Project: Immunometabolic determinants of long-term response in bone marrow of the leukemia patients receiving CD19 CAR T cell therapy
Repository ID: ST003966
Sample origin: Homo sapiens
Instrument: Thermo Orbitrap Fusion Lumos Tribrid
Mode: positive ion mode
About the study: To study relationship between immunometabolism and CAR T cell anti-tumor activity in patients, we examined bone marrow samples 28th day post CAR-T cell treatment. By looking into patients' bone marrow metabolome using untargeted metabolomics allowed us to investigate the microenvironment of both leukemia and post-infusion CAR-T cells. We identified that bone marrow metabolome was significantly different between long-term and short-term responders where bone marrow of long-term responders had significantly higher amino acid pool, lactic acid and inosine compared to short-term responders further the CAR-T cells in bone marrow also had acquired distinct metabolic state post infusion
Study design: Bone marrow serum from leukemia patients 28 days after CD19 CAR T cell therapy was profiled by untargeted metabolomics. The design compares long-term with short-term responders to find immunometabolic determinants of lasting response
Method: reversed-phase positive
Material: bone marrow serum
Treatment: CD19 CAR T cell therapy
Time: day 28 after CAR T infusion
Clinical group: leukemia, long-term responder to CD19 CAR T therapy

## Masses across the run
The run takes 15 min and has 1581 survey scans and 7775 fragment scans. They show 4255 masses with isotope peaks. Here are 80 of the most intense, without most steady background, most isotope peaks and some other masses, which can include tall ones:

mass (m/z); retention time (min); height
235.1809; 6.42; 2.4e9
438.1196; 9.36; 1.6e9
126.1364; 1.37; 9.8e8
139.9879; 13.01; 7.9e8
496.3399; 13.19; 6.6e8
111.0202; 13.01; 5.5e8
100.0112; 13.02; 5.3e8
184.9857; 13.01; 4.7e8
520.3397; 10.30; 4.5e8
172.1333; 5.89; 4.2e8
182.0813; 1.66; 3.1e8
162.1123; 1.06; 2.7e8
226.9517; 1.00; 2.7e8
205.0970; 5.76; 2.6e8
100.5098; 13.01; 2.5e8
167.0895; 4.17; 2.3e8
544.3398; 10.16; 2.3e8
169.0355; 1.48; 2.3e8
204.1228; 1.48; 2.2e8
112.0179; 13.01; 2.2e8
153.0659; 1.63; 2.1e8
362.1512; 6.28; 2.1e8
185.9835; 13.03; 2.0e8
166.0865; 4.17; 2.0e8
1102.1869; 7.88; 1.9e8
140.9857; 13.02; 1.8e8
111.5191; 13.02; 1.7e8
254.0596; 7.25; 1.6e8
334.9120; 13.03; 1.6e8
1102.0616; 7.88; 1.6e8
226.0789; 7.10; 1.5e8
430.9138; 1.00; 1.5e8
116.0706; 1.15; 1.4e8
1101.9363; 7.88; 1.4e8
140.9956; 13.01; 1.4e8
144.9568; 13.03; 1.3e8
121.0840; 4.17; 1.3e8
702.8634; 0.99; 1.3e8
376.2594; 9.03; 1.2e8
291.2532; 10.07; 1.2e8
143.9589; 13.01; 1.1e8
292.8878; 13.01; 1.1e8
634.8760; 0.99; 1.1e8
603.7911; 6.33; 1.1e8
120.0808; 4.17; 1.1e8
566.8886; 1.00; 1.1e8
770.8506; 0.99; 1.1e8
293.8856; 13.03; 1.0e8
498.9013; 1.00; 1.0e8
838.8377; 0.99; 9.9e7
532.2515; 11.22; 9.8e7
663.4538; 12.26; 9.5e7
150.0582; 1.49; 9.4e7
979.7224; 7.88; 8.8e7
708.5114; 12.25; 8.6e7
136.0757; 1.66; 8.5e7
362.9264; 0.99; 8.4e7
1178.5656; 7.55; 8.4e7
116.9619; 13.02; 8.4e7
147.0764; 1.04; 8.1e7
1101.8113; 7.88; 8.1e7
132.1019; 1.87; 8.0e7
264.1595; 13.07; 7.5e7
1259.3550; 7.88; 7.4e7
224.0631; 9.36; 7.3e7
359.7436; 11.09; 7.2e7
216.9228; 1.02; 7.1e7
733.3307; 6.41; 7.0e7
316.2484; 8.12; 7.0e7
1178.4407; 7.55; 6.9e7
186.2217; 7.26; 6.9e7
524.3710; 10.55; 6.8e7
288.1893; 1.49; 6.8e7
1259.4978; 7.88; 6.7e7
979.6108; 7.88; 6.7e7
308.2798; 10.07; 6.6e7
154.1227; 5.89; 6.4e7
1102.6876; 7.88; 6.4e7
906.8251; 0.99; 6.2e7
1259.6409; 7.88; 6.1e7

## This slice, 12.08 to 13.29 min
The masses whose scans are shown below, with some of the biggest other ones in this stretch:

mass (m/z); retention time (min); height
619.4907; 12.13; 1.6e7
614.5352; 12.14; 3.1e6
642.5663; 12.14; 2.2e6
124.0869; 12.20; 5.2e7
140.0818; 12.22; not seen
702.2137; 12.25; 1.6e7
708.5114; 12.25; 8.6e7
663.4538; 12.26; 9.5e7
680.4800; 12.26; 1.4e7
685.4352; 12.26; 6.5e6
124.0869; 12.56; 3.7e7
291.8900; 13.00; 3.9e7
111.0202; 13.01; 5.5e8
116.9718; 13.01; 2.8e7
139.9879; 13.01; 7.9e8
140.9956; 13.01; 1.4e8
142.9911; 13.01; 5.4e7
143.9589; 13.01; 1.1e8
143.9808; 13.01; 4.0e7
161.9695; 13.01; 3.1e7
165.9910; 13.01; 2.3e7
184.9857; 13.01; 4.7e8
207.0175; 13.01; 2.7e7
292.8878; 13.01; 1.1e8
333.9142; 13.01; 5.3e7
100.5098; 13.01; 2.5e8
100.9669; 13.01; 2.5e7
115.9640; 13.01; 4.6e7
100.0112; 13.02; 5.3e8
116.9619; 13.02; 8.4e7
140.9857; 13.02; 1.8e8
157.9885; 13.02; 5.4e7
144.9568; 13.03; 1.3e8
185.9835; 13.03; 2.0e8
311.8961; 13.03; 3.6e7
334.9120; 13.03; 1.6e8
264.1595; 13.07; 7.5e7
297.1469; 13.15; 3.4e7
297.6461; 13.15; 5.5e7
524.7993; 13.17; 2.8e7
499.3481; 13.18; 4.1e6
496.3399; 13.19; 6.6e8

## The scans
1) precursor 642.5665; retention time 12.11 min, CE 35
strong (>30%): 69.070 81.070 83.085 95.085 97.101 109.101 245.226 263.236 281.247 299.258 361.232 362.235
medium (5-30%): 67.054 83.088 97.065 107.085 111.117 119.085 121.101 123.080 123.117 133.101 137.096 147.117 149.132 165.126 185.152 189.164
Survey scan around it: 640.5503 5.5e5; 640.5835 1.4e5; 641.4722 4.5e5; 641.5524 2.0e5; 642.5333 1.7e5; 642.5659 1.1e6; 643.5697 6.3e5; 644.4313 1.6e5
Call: Tentative composition C38H76NO6+. This spectrum alone may not be enough to confirm it. (p = 0.83).
Peaks: 299.258 C18H35O3+; 281.247 C18H33O2+; 263.236 C18H31O+; 245.226 C18H29+; 189.164 C14H21+; 185.152 C11H21O2+; 165.126 C11H17O+; 149.132 C11H17+; 147.117 C11H15+; 137.096 C9H13O+; 133.101 C10H13+; 123.117 C9H15+; 123.080 C8H11O+; 121.101 C9H13+; 119.085 C9H11+; 111.117 C8H15+; 109.101 C8H13+; 107.085 C8H11+; 97.101 C7H13+; 97.065 C6H9O+; 95.085 C7H11+; 83.085 C6H11+; 81.070 C6H9+; 69.070 C5H9+; 67.054 C5H7+

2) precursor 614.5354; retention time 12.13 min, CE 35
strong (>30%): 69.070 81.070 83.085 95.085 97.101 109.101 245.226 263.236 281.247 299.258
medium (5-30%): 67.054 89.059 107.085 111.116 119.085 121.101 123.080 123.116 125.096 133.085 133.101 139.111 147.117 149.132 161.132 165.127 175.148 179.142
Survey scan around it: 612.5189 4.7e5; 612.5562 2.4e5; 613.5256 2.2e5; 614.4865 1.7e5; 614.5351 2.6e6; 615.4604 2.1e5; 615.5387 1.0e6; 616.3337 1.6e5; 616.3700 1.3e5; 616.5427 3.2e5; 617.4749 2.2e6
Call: Tentative composition C36H72NO6+. (p = 0.62).
Peaks: 299.258 C18H35O3+; 281.247 C18H33O2+; 263.236 C18H31O+; 245.226 C18H29+; 179.142 C12H19O+; 175.148 C13H19+; 165.127 C11H17O+; 161.132 C12H17+; 149.132 C11H17+; 147.117 C11H15+; 139.111 C9H15O+; 133.101 C10H13+; 125.096 C8H13O+; 123.116 C9H15+; 123.080 C8H11O+; 121.101 C9H13+; 119.085 C9H11+; 111.116 C8H15+; 109.101 C8H13+; 107.085 C8H11+; 97.101 C7H13+; 95.085 C7H11+; 83.085 C6H11+; 81.070 C6H9+; 69.070 C5H9+; 67.054 C5H7+

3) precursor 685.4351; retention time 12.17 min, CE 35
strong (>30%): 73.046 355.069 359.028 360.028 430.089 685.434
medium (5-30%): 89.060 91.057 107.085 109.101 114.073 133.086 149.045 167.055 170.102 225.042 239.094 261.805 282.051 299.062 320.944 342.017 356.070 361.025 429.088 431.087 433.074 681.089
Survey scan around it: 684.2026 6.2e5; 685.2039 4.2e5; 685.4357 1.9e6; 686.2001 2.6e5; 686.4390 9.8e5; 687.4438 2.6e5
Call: Composition C42H63NaO4P+; not identified further. This ion alone may not settle the call.

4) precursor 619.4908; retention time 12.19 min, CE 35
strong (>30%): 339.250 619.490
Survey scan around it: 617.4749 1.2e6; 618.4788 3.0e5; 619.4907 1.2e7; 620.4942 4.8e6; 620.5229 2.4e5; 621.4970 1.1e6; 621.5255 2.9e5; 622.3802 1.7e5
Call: Tentative composition C36H68NaO6+. (p = 0.76).
Peaks: 619.490 precursor; 339.250 C18H36NaO4+

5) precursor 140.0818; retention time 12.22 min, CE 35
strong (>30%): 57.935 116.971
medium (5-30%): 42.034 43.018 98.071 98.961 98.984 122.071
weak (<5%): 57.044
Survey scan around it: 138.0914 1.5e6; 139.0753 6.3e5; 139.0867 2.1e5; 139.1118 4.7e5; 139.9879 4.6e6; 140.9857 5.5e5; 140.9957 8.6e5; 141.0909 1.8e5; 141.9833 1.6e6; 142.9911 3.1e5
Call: Tentative composition C6H10N3O+. Much of the strong signal is not assigned to this ion.

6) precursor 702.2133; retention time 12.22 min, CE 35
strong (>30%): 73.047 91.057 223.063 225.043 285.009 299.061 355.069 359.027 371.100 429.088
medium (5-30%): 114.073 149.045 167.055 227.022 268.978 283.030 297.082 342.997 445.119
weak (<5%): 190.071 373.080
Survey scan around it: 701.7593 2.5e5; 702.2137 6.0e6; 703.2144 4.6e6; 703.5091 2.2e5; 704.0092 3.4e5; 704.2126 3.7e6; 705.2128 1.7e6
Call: Likely siloxane background ion. (p = 0.95)

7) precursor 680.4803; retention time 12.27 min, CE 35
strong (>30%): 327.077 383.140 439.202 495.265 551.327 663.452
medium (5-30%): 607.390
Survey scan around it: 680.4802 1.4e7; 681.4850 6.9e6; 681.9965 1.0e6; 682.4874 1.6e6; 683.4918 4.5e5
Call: Elutes with scan 3, and together they fit one molecule, C42H63O4P, as [M+Na]+ there and [M+NH4]+ here. Likely Tris(2,4-di-tert-butylphenyl)phosphate, CC(C)(C)c1ccc(OP(=O)(Oc2ccc(C(C)(C)C)cc2C(C)(C)C)Oc2ccc(C(C)(C)C)cc2C(C)(C)C)c(C(C)(C)C)c1 (C42H63O4P, [M+NH4]+). (p = 0.74).
Ranked candidates for C42H63O4P [M+NH4]+: Tris(2,4-di-tert-butylphenyl)phosphate, CC(C)(C)c1ccc(OP(=O)(Oc2ccc(C(C)(C)C)cc2C(C)(C)C)Oc2ccc(C(C)(C)C)cc2C(C)(C)C)c(C(C)(C)C)c1: 0.74; none of these: 0.26
Peaks: 663.452 C42H64O4P+ (loss of NH3); 607.390 C38H56O4P+ (loss of C4H11N); 551.327 C34H48O4P+; 495.265 C30H40O4P+; 439.202 C26H32O4P+; 383.140 C22H24O4P+; 327.077 C18H16O4P+

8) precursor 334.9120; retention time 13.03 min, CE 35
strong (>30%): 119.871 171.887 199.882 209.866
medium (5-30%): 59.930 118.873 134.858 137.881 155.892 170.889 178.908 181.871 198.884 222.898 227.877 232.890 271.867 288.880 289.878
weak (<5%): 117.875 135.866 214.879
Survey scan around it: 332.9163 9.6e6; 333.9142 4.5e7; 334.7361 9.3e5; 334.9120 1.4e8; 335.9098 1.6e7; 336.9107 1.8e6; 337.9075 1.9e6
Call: Likely inorganic or metal-containing ion. (p = 0.80)

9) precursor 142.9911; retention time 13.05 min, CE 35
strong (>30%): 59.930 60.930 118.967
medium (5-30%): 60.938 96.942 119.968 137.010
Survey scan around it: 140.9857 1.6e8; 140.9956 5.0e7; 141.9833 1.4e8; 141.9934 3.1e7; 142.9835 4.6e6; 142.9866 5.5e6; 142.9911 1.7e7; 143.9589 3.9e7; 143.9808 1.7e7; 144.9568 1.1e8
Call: Likely inorganic or metal-containing ion. (p = 0.80)

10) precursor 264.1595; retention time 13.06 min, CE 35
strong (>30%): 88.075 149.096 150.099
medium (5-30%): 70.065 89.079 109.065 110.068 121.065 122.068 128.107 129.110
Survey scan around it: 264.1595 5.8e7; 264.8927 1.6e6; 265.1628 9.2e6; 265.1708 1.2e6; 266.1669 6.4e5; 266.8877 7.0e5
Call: Ion C15H22NO3+, likely [M+H]+ of C15H21NO3; structure open. Much of the strong signal is not assigned to this ion.

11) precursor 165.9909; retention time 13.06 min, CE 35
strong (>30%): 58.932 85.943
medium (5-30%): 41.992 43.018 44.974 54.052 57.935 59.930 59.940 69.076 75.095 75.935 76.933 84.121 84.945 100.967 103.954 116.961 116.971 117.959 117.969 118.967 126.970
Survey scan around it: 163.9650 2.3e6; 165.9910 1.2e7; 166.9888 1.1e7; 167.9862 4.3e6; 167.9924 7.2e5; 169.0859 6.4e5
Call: Likely inorganic or metal-containing ion. (p = 0.80)

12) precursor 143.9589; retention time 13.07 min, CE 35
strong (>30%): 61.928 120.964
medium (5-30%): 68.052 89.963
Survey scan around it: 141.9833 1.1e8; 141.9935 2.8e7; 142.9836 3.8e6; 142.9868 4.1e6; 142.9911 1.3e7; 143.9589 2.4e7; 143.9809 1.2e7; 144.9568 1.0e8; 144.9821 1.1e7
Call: Likely inorganic or metal-containing ion. (p = 0.65)

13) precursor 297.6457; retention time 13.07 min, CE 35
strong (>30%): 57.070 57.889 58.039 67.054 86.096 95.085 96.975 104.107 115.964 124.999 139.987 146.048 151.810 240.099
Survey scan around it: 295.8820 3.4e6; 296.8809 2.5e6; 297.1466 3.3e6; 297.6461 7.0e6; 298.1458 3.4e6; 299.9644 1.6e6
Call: Likely multiply charged ion. This ion alone may not settle the call. (p = 0.90)

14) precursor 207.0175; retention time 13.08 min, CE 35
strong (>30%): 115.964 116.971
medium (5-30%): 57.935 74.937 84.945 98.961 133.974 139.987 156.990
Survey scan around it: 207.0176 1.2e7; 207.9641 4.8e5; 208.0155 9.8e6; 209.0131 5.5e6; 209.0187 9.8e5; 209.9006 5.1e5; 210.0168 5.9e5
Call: Likely inorganic or metal-containing ion. (p = 0.80)

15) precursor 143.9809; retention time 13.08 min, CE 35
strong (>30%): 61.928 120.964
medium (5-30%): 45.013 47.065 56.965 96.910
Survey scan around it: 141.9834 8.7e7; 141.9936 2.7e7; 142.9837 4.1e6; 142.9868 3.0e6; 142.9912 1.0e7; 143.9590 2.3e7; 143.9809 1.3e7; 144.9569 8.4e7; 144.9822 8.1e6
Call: Likely inorganic or metal-containing ion. (p = 0.80) The spectrum may be mixed.

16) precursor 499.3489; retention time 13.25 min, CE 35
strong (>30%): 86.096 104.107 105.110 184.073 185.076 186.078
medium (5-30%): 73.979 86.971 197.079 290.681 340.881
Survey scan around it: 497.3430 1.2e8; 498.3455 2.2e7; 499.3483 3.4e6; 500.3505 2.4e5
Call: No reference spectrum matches. Formula: undetermined. Small ions: 104.107 C5H14NO+, 86.096 C5H12N+. Commonly read as 104.107 (choline), though other structures fit.

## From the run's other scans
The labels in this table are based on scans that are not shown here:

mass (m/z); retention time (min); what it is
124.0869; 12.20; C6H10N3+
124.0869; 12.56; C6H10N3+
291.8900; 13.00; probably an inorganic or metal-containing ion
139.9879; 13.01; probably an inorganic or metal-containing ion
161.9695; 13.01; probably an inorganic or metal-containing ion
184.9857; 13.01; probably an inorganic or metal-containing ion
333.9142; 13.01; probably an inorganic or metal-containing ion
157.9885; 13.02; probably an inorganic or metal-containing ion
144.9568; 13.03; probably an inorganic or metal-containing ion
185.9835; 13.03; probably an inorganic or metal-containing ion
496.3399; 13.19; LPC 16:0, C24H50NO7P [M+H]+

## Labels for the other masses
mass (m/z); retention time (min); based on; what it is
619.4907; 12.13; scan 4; tentatively C36H68NaO6+
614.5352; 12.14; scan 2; tentatively C36H72NO6+
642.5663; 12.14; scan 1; tentatively C38H76NO6+
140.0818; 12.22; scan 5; tentatively C6H10N3O+ (the spectrum may be mixed) (not in the survey scan, so doubtful)
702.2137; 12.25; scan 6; probably a siloxane background ion
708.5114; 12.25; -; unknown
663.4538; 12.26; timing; probably [M+H]+ of the molecule that gives 680.4800 (likely Tris(2,4-di-tert-butylphenyl)phosphate), usually a lab contaminant
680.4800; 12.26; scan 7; likely Tris(2,4-di-tert-butylphenyl)phosphate, C42H63O4P [M+NH4]+, usually a lab contaminant
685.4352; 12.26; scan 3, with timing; probably [M+Na]+ of the molecule that gives 680.4800 (likely Tris(2,4-di-tert-butylphenyl)phosphate), usually a lab contaminant
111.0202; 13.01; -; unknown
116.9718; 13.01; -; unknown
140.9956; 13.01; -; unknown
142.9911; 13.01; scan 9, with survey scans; probably an isotope peak of 140.9956
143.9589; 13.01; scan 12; probably an inorganic or metal-containing ion
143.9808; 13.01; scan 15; probably an inorganic or metal-containing ion
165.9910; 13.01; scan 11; probably an inorganic or metal-containing ion
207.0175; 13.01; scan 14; probably an inorganic or metal-containing ion
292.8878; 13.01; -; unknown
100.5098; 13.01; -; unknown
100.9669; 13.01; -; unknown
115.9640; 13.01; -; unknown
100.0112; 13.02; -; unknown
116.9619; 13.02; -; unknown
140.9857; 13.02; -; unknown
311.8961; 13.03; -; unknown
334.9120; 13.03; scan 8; probably an inorganic or metal-containing ion
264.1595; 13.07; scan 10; probably C15H21NO3 [M+H]+ (the spectrum may be mixed)
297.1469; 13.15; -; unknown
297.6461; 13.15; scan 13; probably a multiply charged ion
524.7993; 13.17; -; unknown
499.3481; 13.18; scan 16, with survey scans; probably an isotope peak of 496.3399

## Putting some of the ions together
- At 12.26 min, 3 masses probably come from one molecule, likely Tris(2,4-di-tert-butylphenyl)phosphate (C42H63O4P), usually a lab contaminant: 680.4800 [M+NH4]+, 663.4538 [M+H]+ and 685.4352 [M+Na]+.